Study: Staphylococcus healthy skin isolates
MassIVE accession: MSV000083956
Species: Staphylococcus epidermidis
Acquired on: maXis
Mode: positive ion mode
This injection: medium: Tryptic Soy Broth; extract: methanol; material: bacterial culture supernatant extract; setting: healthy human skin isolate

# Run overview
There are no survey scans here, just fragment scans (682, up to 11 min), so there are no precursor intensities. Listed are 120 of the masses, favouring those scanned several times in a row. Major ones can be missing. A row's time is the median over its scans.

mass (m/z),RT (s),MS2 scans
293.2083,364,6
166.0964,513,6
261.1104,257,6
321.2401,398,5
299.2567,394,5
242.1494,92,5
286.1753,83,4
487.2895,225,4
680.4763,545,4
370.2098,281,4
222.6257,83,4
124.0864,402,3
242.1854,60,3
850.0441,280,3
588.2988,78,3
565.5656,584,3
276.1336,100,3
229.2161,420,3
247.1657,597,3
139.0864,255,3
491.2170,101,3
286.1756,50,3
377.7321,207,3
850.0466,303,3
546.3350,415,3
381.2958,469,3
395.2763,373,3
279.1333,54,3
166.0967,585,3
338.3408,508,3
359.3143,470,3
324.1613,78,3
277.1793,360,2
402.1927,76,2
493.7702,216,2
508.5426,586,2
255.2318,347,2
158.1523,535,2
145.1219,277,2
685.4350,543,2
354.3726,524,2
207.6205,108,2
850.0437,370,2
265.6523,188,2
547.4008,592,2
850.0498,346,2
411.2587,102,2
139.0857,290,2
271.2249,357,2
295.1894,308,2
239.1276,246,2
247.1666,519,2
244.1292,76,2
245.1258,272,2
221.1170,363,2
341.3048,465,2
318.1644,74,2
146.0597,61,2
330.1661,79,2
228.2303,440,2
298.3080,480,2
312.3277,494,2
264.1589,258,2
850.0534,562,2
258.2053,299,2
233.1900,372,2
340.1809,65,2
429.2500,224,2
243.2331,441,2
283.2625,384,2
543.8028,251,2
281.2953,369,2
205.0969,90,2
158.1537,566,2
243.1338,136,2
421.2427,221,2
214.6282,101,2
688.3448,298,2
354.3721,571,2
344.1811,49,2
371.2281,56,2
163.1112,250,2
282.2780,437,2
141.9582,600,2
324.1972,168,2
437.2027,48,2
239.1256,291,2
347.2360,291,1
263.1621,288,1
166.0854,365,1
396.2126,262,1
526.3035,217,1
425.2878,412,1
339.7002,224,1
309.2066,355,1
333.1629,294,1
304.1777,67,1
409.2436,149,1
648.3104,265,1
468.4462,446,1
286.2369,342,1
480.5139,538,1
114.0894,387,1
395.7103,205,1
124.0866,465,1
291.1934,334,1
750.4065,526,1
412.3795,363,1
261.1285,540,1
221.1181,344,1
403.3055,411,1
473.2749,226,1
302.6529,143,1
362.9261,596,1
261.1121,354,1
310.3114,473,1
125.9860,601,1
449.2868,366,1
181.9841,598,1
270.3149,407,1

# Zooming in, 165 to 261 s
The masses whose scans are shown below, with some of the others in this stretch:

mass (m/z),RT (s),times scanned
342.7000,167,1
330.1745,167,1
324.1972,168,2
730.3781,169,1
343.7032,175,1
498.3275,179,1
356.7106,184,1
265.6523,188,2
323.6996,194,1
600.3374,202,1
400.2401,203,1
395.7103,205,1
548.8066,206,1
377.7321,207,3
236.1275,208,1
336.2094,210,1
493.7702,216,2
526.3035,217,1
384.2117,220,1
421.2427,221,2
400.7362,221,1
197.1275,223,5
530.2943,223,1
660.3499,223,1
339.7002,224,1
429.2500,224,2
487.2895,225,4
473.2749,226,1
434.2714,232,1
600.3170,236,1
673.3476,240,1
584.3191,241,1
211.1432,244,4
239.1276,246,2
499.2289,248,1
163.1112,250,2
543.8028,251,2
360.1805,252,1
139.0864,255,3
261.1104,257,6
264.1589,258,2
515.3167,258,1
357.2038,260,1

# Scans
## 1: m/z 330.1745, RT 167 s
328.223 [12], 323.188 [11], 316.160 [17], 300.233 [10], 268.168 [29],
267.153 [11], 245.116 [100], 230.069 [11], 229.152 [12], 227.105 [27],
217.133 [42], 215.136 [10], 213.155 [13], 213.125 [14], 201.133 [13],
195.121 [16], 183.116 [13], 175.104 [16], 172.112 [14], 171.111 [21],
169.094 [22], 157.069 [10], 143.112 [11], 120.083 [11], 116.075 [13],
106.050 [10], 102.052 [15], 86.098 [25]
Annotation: Losses from the precursor: C5H7NO3 to 201.133. By mass alone: 86.098 C5H12N+. Commonly read as 86.098 (leucine or isoleucine immonium), though other structures fit.

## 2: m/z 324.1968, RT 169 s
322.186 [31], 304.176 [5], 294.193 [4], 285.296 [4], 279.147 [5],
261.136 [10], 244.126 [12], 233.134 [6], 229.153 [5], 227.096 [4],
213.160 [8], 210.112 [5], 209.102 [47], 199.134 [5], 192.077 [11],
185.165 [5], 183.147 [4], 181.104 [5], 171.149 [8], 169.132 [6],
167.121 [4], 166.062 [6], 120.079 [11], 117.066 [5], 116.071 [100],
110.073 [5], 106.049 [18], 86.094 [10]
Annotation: By mass alone: 116.071 C5H10NO2+, 106.049 C3H8NO3+, 86.094 C5H12N+.

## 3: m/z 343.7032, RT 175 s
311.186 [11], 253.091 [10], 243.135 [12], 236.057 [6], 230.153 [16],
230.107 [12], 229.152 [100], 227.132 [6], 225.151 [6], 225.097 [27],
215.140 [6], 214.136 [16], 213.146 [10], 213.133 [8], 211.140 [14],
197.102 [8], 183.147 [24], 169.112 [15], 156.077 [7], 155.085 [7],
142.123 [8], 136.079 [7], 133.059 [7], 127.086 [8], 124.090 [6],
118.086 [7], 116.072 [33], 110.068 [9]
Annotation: By mass alone: 118.086 C5H12NO2+, 116.072 C5H10NO2+.

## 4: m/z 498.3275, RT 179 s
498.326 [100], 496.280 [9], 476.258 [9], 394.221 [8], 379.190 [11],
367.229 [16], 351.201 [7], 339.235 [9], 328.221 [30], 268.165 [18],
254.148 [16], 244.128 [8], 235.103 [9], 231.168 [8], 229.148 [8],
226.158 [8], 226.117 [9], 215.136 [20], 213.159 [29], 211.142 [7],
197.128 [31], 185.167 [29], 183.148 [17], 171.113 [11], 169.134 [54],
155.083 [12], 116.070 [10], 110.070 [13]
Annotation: C24H44N5O6+; most likely C24H43N5O6 as [M+H]+. No structure assigned. A better scan would help confirm this. Estimated probability 0.71.
Annotated peaks:
m/z 498.326 C24H44N5O6+ precursor
m/z 394.221 C21H32NO6+
m/z 367.229 C18H31N4O4+
m/z 351.201 C17H27N4O4+
m/z 268.165 C13H22N3O3+
m/z 244.128 C10H18N3O4+
m/z 235.103 C7H15N4O5+
m/z 231.168 C11H23N2O3+
m/z 226.158 C16H20N+
m/z 226.117 C10H16N3O3+
m/z 213.159 C11H21N2O2+
m/z 197.128 C10H17N2O2+
m/z 183.148 C10H19N2O+
m/z 171.113 C8H15N2O2+
m/z 169.134 C9H17N2O+
m/z 155.083 C7H11N2O2+
m/z 116.070 C5H10NO2+
m/z 110.070 C5H8N3+

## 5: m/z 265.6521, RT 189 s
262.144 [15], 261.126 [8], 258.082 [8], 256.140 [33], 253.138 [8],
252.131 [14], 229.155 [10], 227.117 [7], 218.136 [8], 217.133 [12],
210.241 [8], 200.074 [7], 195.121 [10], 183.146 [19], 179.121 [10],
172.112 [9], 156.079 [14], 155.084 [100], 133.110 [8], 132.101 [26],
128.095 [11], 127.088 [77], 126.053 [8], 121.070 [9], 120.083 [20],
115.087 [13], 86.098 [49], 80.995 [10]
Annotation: No confident match or formula.

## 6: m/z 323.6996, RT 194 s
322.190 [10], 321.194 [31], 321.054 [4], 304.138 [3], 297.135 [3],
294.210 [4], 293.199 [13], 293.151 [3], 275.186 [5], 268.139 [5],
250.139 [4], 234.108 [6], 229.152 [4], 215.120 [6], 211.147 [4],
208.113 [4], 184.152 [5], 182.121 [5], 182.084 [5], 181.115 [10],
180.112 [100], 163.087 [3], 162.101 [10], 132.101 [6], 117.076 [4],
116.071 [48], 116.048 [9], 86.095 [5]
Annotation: By mass alone: 116.071 C5H10NO2+, 86.095 C5H12N+.

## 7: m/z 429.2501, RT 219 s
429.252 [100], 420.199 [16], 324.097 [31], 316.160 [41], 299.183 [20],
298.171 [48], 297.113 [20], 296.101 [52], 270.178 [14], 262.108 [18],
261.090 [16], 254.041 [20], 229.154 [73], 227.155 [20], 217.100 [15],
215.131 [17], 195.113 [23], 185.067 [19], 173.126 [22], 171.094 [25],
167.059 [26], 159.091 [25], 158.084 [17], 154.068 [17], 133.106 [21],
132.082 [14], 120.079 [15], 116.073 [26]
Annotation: Not annotated.

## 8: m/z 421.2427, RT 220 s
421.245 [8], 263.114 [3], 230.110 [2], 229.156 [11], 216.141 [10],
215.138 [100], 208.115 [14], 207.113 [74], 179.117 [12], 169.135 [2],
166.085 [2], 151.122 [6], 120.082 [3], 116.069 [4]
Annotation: C21H33N4O5+; most likely C21H32N4O5 as [M+H]+. No structure assigned. Estimated probability 0.77. Class: Carboxylic acids and derivatives. A better scan would help confirm this.
Annotated peaks:
m/z 421.245 C21H33N4O5+ precursor
m/z 215.138 C10H19N2O3+
m/z 207.113 C11H15N2O2+
m/z 179.117 C10H15N2O+
m/z 151.122 C9H15N2+

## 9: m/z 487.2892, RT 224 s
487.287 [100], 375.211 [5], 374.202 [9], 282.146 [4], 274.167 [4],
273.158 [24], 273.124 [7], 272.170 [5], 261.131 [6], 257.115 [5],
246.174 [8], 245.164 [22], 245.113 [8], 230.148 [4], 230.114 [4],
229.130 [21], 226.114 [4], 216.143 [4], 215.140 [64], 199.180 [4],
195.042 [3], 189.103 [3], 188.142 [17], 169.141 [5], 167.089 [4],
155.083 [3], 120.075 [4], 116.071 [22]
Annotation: C26H39N4O5+; most likely C26H38N4O5 as [M+H]+. No structure assigned. A better scan would help confirm this. Estimated probability 0.73.
Annotated peaks:
m/z 487.287 C26H39N4O5+ precursor
m/z 273.124 C15H17N2O3+
m/z 245.164 C15H21N2O+
m/z 245.113 C10H17N2O5+
m/z 230.148 C10H20N3O3+
m/z 230.114 C9H16N3O4+
m/z 215.140 C10H19N2O3+
m/z 199.180 C11H23N2O+
m/z 189.103 C11H13N2O+
m/z 188.142 C13H18N+
m/z 155.083 C7H11N2O2+
m/z 120.075 C3H10N3O2+
m/z 116.071 C5H10NO2+

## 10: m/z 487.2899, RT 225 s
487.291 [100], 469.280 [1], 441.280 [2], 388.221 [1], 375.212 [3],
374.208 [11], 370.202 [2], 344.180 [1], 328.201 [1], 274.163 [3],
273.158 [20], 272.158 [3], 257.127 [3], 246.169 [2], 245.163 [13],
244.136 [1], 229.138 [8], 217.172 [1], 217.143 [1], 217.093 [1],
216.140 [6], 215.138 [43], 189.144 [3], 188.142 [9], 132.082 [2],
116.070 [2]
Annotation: C26H39N4O5+; most likely C26H38N4O5 as [M+H]+. No structure assigned. Estimated probability 0.76.
Annotated peaks:
m/z 487.291 C26H39N4O5+ precursor
m/z 441.280 C25H37N4O3+ (loss of CH2O2)
m/z 272.158 C12H22N3O4+
m/z 215.138 C10H19N2O3+
m/z 188.142 C13H18N+
m/z 116.070 C5H10NO2+

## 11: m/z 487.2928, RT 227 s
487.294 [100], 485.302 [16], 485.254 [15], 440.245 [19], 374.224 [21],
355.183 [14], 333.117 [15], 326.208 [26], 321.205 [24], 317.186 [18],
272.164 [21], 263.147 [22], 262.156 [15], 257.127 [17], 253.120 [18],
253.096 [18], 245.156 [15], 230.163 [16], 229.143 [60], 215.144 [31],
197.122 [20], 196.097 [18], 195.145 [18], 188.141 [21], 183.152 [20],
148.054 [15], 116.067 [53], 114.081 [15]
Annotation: C26H39N4O5+; most likely C26H38N4O5 as [M+H]+. No structure assigned. A better scan would help confirm this. Estimated probability 0.73.
Annotated peaks:
m/z 487.294 C26H39N4O5+ precursor
m/z 374.224 C24H28N3O+
m/z 355.183 C24H23N2O+
m/z 333.117 C15H17N4O5+
m/z 272.164 C17H22NO2+
m/z 253.096 C15H13N2O2+
m/z 245.156 C16H21O2+
m/z 215.144 C15H19O+
m/z 196.097 C10H14NO3+
m/z 195.145 C6H19N4O3+

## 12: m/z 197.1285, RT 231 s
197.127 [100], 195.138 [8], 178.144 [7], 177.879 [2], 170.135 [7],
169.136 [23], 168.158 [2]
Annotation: Ion formula probably C10H17N2O2+. A better scan would help confirm this.

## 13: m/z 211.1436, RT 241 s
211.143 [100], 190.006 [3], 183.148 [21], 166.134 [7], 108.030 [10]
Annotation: C11H19N2O2+; most likely C11H18N2O2 as [M+H]+. No structure assigned. Estimated probability 0.78. Class: Carboxylic acids and derivatives.
Chance of each structure for C11H18N2O2 [M+H]+:
Cyclo(proline-leucine), CC(C)CC1NC(=O)C2CCCN2C1=O 0.30
none of these 0.70
Annotated peaks:
m/z 211.143 C11H19N2O2+ precursor
m/z 183.148 C10H19N2O+ (loss of CO)

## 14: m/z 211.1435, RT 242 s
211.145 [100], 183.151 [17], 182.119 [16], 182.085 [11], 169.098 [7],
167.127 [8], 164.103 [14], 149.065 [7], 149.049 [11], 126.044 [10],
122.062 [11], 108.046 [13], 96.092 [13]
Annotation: Ion formula probably C11H19N2O2+. A better scan would help confirm this. Estimated probability 0.72.
Chance of each structure for C11H18N2O2 [M+H]+:
Cyclo(proline-leucine), CC(C)CC1NC(=O)C2CCCN2C1=O 0.13
none of these 0.87
Annotated peaks:
m/z 211.145 C11H19N2O2+ precursor
m/z 183.151 C10H19N2O+ (loss of CO)
m/z 182.119 C10H16NO2+ (loss of CH3N)
m/z 169.098 C8H13N2O2+ (loss of C3H6)
m/z 108.046 C6H6NO+

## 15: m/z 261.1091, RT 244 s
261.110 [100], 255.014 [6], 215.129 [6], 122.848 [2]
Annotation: Ion formula probably C15H17O4+. A better scan would help confirm this.

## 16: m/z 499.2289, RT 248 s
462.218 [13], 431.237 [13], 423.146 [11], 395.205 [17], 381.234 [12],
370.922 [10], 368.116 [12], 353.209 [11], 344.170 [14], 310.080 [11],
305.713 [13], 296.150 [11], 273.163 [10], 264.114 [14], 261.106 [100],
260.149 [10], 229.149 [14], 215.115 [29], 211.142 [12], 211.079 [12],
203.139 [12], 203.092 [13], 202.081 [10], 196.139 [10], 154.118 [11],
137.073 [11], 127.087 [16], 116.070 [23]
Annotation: Ion formula C26H36NaO8+; adduct and structure open. Another ion of the same compound would help confirm this. Much of the strong signal is not assigned to this ion.

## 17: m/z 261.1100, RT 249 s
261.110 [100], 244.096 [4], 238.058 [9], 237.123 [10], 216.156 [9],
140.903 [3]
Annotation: Ion formula probably C15H17O4+. A better scan would help confirm this.

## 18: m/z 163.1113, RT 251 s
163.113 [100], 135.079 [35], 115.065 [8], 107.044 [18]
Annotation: C11H15O+; most likely C11H14O as [M+H]+. No structure assigned. Estimated probability 0.89.
Chance of each structure for C11H14O [M+H]+:
2-ethyl-3,4-dihydro-2H-chromene, CCC1CCc2ccccc2O1 0.08
1-ethoxy-2-prop-2-enylbenzene, C=CCc1ccccc1OCC 0.06
5-ethoxy-2,3-dihydro-1H-indene, CCOc1ccc2c(c1)CCC2 0.06
1-ethoxy-4-prop-2-enylbenzene, C=CCc1ccc(OCC)cc1 0.05
1-cyclopropyl-4-ethoxybenzene, CCOc1ccc(C2CC2)cc1 0.04
none of these 0.71
Annotated peaks:
m/z 163.113 C11H15O+ precursor
m/z 135.079 C9H11O+ (loss of C2H4)

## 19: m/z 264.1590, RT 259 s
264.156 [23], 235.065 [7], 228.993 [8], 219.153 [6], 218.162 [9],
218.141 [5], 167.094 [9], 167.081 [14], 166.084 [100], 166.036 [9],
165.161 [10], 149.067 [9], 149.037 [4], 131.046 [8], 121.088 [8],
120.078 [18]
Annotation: Ion formula probably C15H22NO3+. Much of the strong signal is not assigned to this ion.

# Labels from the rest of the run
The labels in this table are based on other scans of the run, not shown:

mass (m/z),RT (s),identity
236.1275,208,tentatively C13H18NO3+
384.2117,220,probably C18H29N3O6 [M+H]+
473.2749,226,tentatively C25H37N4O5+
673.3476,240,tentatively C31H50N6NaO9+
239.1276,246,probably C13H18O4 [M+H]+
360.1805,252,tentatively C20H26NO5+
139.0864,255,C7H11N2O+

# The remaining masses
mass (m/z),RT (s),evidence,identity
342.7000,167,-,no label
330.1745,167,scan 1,no label
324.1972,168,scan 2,no label
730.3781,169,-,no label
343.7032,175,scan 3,no label
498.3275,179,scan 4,probably C24H43N5O6 [M+H]+
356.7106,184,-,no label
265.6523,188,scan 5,no label
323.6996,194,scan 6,no label
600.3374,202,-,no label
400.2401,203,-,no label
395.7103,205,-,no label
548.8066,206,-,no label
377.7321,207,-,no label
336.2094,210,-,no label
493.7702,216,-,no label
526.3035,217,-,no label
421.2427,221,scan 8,probably C21H32N4O5 [M+H]+
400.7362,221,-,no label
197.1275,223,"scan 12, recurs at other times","tentatively C10H17N2O2+ (perhaps background, or a peak's tail)"
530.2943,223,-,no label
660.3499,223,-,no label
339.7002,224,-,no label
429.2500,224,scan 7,no label
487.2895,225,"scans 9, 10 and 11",probably C26H38N4O5 [M+H]+
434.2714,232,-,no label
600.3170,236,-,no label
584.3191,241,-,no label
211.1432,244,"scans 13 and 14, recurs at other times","probably C11H18N2O2 [M+H]+ (perhaps background, or a peak's tail)"
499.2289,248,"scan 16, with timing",probably [2M+Na]+ of the molecule that gives 239.1276 (C13H18O4)
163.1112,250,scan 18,probably C11H14O [M+H]+
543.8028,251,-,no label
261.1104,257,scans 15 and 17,tentatively C15H17O4+
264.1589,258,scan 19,tentatively C15H22NO3+ (the spectrum may be mixed)
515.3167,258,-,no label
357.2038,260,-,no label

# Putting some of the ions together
- At 246 s, 2 masses probably come from one molecule, C13H18O4: 239.1276 [M+H]+ and 499.2289 [2M+Na]+.